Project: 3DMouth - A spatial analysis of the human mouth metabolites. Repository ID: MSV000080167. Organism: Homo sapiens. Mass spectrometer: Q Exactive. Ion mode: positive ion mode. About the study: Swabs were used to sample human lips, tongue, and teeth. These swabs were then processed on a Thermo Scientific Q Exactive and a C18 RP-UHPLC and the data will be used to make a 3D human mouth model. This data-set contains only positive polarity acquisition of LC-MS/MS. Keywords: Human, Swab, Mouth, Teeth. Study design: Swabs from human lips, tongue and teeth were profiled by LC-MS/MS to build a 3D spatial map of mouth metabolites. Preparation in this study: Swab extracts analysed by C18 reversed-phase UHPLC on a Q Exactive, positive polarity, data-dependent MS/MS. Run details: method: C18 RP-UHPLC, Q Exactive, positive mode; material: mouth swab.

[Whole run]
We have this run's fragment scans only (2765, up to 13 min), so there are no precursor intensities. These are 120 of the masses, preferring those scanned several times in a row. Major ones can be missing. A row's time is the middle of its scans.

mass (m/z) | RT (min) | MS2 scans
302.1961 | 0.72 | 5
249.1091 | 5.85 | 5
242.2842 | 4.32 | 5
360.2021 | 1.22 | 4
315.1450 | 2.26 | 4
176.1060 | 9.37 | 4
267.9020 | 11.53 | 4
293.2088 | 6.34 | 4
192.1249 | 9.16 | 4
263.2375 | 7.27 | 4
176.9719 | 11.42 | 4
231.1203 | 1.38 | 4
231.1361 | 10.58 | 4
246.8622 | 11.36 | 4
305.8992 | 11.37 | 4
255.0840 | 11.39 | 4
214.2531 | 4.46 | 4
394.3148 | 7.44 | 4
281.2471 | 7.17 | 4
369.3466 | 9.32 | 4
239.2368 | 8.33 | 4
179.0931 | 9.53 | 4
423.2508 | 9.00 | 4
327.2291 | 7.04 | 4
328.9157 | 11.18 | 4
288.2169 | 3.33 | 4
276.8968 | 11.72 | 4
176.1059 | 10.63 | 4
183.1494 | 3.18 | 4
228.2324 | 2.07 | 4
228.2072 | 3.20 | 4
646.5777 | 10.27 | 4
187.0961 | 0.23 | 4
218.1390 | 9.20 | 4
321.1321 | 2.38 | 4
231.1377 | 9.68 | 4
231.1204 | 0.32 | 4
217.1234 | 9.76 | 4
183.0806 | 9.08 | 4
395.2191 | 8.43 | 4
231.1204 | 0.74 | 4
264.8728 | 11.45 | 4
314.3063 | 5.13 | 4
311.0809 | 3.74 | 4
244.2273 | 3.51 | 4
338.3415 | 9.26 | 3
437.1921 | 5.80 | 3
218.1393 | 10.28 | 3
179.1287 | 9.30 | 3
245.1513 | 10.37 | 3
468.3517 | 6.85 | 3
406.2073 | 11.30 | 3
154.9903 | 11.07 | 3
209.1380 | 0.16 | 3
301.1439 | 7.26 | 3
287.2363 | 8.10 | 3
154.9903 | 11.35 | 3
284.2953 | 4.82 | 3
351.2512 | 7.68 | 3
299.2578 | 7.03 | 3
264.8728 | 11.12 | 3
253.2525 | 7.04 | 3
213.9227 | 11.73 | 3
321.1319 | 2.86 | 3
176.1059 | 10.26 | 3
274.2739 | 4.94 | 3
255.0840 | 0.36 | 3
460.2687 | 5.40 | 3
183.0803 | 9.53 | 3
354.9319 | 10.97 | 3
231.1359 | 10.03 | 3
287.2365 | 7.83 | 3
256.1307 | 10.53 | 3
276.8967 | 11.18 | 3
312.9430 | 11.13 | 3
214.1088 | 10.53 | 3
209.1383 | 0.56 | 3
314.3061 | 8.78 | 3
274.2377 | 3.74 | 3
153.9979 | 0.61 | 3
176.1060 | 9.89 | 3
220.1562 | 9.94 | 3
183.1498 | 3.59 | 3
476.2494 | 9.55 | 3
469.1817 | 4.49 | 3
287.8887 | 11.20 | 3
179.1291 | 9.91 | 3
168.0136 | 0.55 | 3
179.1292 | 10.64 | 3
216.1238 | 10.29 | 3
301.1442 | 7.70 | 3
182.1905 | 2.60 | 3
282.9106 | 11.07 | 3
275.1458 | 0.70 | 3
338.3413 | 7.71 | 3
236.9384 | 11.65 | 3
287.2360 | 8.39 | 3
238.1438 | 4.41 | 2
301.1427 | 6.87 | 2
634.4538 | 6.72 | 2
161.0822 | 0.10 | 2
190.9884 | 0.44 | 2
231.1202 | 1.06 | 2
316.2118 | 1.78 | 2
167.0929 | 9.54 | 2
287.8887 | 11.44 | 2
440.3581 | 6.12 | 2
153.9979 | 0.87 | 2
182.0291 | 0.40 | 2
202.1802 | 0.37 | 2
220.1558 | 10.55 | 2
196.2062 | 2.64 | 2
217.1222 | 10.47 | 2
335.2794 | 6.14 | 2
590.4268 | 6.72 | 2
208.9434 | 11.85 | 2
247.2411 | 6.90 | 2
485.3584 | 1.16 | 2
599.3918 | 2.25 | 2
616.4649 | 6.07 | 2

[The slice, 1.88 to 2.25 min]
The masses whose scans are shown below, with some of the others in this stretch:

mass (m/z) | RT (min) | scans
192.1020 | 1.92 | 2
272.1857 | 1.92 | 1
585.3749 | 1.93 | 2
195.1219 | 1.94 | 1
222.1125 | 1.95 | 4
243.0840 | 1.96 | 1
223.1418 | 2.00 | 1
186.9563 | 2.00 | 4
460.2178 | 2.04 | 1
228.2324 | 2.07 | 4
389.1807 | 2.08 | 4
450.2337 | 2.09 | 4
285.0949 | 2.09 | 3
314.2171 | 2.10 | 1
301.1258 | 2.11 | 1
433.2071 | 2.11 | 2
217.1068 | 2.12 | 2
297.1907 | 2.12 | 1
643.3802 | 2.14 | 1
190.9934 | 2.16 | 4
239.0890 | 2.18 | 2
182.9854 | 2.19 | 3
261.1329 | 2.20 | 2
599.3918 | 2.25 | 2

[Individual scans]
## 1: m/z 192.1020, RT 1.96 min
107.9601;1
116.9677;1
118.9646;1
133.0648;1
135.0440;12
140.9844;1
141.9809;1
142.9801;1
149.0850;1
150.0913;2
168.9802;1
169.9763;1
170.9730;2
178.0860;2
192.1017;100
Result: Composition C11H14NO2+; not identified further. Estimated probability 0.99.
Fragment ions: m/z 133.0648 C9H9O+ (C2H5NO lost); m/z 135.0440 C8H7O2+ (C3H7N lost); m/z 150.0913 C9H12NO+ (C2H2O lost); m/z 178.0860 C10H12NO2+ (CH2 lost); m/z 192.1017 C11H14NO2+ (precursor)

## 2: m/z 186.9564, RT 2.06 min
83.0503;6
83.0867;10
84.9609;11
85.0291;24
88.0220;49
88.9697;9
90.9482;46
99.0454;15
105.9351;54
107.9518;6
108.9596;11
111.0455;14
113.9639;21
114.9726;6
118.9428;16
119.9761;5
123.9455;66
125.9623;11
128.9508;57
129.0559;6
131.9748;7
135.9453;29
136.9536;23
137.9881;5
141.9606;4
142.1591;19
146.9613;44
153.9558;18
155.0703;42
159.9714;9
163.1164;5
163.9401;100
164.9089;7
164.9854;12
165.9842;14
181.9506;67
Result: Likely inorganic or metal-containing ion. Estimated probability 0.80.

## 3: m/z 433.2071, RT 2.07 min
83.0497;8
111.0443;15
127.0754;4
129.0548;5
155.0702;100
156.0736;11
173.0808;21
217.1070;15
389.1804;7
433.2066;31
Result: [M+H]+ of C20H32O10; best candidate, uncertain: 1,4,7,14,17,20-hexaoxacyclohexacosane-8,13,21,26-tetrone, O=C1CCCCC(=O)OCCOCCOC(=O)CCCCC(=O)OCCOCCO1. Estimated probability 0.67.
Chance of each structure for C20H32O10 [M+H]+: 1,4,7,14,17,20-hexaoxacyclohexacosane-8,13,21,26-tetrone, O=C1CCCCC(=O)OCCOCCOC(=O)CCCCC(=O)OCCOCCO1, p=67%; other, p=33%
Fragment ions: m/z 83.0497 C5H7O+; m/z 111.0443 C6H7O2+; m/z 127.0754 C7H11O2+; m/z 129.0548 C6H9O3+; m/z 155.0702 C8H11O3+; m/z 173.0808 C8H13O4+; m/z 217.1070 C10H17O5+; m/z 389.1804 C18H29O9+ (C2H4O lost); m/z 433.2066 C20H33O10+ (precursor)

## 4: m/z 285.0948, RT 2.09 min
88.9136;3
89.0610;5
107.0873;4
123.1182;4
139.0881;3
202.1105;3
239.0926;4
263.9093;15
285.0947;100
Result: Ion formula probably C11H18NaO7+. This ion alone may not settle the call.

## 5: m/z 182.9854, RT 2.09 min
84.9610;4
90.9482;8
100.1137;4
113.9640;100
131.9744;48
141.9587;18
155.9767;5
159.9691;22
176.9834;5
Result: Likely inorganic or metal-containing ion. Estimated probability 0.80.

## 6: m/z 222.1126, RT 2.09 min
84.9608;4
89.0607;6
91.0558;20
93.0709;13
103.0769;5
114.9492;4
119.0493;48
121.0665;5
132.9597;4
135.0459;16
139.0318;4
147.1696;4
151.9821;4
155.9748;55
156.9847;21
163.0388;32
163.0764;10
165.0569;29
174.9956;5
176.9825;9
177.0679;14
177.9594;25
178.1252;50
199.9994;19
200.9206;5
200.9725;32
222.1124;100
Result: Composition C12H16NO3+; not identified further.

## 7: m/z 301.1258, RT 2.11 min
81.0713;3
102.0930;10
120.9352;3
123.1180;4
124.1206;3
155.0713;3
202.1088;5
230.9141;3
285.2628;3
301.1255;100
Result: Composition C12H22NaO7+; not identified further. This ion alone may not settle the call.

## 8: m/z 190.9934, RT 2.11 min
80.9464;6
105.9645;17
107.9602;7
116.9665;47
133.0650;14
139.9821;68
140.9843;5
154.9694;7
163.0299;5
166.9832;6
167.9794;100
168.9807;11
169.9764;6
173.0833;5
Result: Likely inorganic or metal-containing ion. Estimated probability 0.80.

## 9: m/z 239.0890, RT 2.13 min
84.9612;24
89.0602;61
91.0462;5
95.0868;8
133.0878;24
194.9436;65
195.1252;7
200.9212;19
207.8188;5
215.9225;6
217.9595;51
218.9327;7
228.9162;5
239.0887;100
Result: Ion formula probably C10H16NaO5+. This ion alone may not settle the call.

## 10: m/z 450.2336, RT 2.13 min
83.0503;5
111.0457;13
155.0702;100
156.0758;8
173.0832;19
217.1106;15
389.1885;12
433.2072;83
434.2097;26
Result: [M+NH4]+ of C20H32O10, probably 1,4,7,14,17,20-hexaoxacyclohexacosane-8,13,21,26-tetrone, O=C1CCCCC(=O)OCCOCCOC(=O)CCCCC(=O)OCCOCCO1. Estimated probability 0.73. Class: Carboxylic acids and derivatives.
Chance of each structure for C20H32O10 [M+NH4]+: 1,4,7,14,17,20-hexaoxacyclohexacosane-8,13,21,26-tetrone, O=C1CCCCC(=O)OCCOCCOC(=O)CCCCC(=O)OCCOCCO1, p=73%; other, p=27%
Fragment ions: m/z 83.0503 C5H7O+; m/z 111.0457 C6H7O2+; m/z 155.0702 C8H11O3+; m/z 433.2072 C20H33O10+ (NH3 lost)

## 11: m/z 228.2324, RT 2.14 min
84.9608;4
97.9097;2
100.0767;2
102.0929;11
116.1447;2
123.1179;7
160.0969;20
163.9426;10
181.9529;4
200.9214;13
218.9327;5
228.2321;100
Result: C14H30NO+; most likely C14H29NO as [M+H]+. No structure assigned.

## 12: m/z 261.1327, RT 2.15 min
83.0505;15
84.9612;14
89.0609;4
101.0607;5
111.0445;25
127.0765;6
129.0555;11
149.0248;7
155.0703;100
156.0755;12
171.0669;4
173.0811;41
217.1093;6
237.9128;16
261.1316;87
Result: Likely magnesium adduct ion: MgC12H19N3O2+. Estimated probability 0.65.

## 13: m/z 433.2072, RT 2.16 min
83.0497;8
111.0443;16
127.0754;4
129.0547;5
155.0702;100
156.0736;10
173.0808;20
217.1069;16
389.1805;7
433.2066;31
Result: [M+H]+ of C20H32O10; best candidate, uncertain: 1,4,7,14,17,20-hexaoxacyclohexacosane-8,13,21,26-tetrone, O=C1CCCCC(=O)OCCOCCOC(=O)CCCCC(=O)OCCOCCO1. Estimated probability 0.67. Class: Carboxylic acids and derivatives.
Chance of each structure for C20H32O10 [M+H]+: 1,4,7,14,17,20-hexaoxacyclohexacosane-8,13,21,26-tetrone, O=C1CCCCC(=O)OCCOCCOC(=O)CCCCC(=O)OCCOCCO1, p=67%; other, p=33%
Fragment ions: m/z 83.0497 C5H7O+; m/z 111.0443 C6H7O2+; m/z 127.0754 C7H11O2+; m/z 129.0547 C6H9O3+; m/z 155.0702 C8H11O3+; m/z 173.0808 C8H13O4+; m/z 217.1069 C10H17O5+; m/z 389.1805 C18H29O9+ (C2H4O lost); m/z 433.2066 C20H33O10+ (precursor)

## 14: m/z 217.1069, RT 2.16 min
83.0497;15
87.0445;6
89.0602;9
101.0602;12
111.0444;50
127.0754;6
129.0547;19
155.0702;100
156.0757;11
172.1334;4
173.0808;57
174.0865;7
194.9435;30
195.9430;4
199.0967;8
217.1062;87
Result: Ion formula probably C10H17O5+. Estimated probability 0.86.
Fragment ions: m/z 83.0497 C5H7O+; m/z 87.0445 C4H7O2+; m/z 89.0602 C4H9O2+; m/z 101.0602 C5H9O2+; m/z 111.0444 C6H7O2+; m/z 127.0754 C7H11O2+ (C3H6O3 lost); m/z 129.0547 C6H9O3+ (C4H8O2 lost); m/z 155.0702 C8H11O3+ (C2H6O2 lost); m/z 173.0808 C8H13O4+ (C2H4O lost); m/z 199.0967 C10H15O4+ (H2O lost); m/z 217.1062 C10H17O5+ (precursor)

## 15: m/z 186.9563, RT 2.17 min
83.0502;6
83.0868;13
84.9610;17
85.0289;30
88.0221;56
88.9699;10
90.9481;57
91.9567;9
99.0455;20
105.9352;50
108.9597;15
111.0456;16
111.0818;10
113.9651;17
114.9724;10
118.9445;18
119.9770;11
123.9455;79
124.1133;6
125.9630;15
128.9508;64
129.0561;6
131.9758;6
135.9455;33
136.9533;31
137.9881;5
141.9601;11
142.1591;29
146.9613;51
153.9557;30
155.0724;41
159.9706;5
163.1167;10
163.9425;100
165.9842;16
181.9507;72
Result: Likely inorganic or metal-containing ion. Estimated probability 0.80.

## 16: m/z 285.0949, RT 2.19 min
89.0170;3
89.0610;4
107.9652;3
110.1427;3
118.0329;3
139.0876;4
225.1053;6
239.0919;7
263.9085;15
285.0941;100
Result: Ion formula probably C11H18NaO7+. This ion alone may not settle the call.

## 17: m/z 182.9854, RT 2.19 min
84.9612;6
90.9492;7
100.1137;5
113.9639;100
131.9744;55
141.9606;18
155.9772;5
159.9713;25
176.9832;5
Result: Likely inorganic or metal-containing ion. Estimated probability 0.80.

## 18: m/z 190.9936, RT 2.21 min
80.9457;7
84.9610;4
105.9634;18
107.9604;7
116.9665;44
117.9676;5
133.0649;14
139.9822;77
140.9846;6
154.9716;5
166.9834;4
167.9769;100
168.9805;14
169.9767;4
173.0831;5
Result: Likely inorganic or metal-containing ion. Estimated probability 0.80.

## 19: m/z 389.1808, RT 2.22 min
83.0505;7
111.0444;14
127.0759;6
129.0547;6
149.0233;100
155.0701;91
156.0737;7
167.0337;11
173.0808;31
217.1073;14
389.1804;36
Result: [M+H]+ of C18H28O9; best candidate, uncertain: 1,4,7,14,17-pentaoxacyclotricosane-8,13,18,23-tetrone, O=C1CCCCC(=O)OCCOC(=O)CCCCC(=O)OCCOCCO1. Estimated probability 0.65.
Chance of each structure for C18H28O9 [M+H]+: 1,4,7,14,17-pentaoxacyclotricosane-8,13,18,23-tetrone, O=C1CCCCC(=O)OCCOC(=O)CCCCC(=O)OCCOCCO1, p=65%; other, p=35%
Fragment ions: m/z 83.0505 C5H7O+; m/z 111.0444 C6H7O2+; m/z 127.0759 C7H11O2+; m/z 129.0547 C6H9O3+; m/z 149.0233 C8H5O3+; m/z 155.0701 C8H11O3+; m/z 167.0337 C8H7O4+; m/z 173.0808 C8H13O4+; m/z 217.1073 C10H17O5+; m/z 389.1804 C18H29O9+ (precursor)

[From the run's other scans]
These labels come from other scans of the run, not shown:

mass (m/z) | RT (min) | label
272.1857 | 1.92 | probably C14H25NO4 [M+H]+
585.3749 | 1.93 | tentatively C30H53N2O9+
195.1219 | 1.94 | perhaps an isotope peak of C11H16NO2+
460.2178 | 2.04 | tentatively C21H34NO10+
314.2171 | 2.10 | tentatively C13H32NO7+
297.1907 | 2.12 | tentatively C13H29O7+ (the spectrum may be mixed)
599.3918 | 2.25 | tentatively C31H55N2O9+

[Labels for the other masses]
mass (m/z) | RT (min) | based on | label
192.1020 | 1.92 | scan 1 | C11H14NO2+
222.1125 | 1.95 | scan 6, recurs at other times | probably C12H16NO3+ (perhaps background, or a peak's tail)
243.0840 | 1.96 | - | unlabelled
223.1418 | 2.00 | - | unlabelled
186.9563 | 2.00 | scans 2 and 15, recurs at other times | probably an inorganic or metal-containing ion (perhaps background, or a peak's tail)
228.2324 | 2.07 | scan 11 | probably C14H29NO [M+H]+
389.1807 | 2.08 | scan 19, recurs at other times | tentatively 1,4,7,14,17-pentaoxacyclotricosane-8,13,18,23-tetrone, C18H28O9 [M+H]+, usually a lab contaminant (perhaps background, or a peak's tail)
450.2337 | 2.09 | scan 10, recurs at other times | likely 1,4,7,14,17,20-hexaoxacyclohexacosane-8,13,21,26-tetrone, C20H32O10 [M+NH4]+, usually a lab contaminant (perhaps background, or a peak's tail)
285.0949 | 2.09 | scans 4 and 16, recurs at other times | tentatively C11H18NaO7+ (perhaps background, or a peak's tail)
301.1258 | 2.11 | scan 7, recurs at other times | probably C12H22NaO7+ (perhaps background, or a peak's tail)
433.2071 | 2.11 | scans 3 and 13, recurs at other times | tentatively 1,4,7,14,17,20-hexaoxacyclohexacosane-8,13,21,26-tetrone, C20H32O10 [M+H]+, usually a lab contaminant (perhaps background, or a peak's tail)
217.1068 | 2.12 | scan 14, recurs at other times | tentatively C10H17O5+ (perhaps background, or a peak's tail)
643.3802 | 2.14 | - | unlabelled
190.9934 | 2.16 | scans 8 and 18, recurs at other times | probably an inorganic or metal-containing ion (perhaps background, or a peak's tail)
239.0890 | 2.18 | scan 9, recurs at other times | tentatively C10H16NaO5+ (perhaps background, or a peak's tail)
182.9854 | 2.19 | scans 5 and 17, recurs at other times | probably an inorganic or metal-containing ion (perhaps background, or a peak's tail)
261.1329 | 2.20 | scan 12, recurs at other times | probably a magnesium adduct ion (perhaps background, or a peak's tail)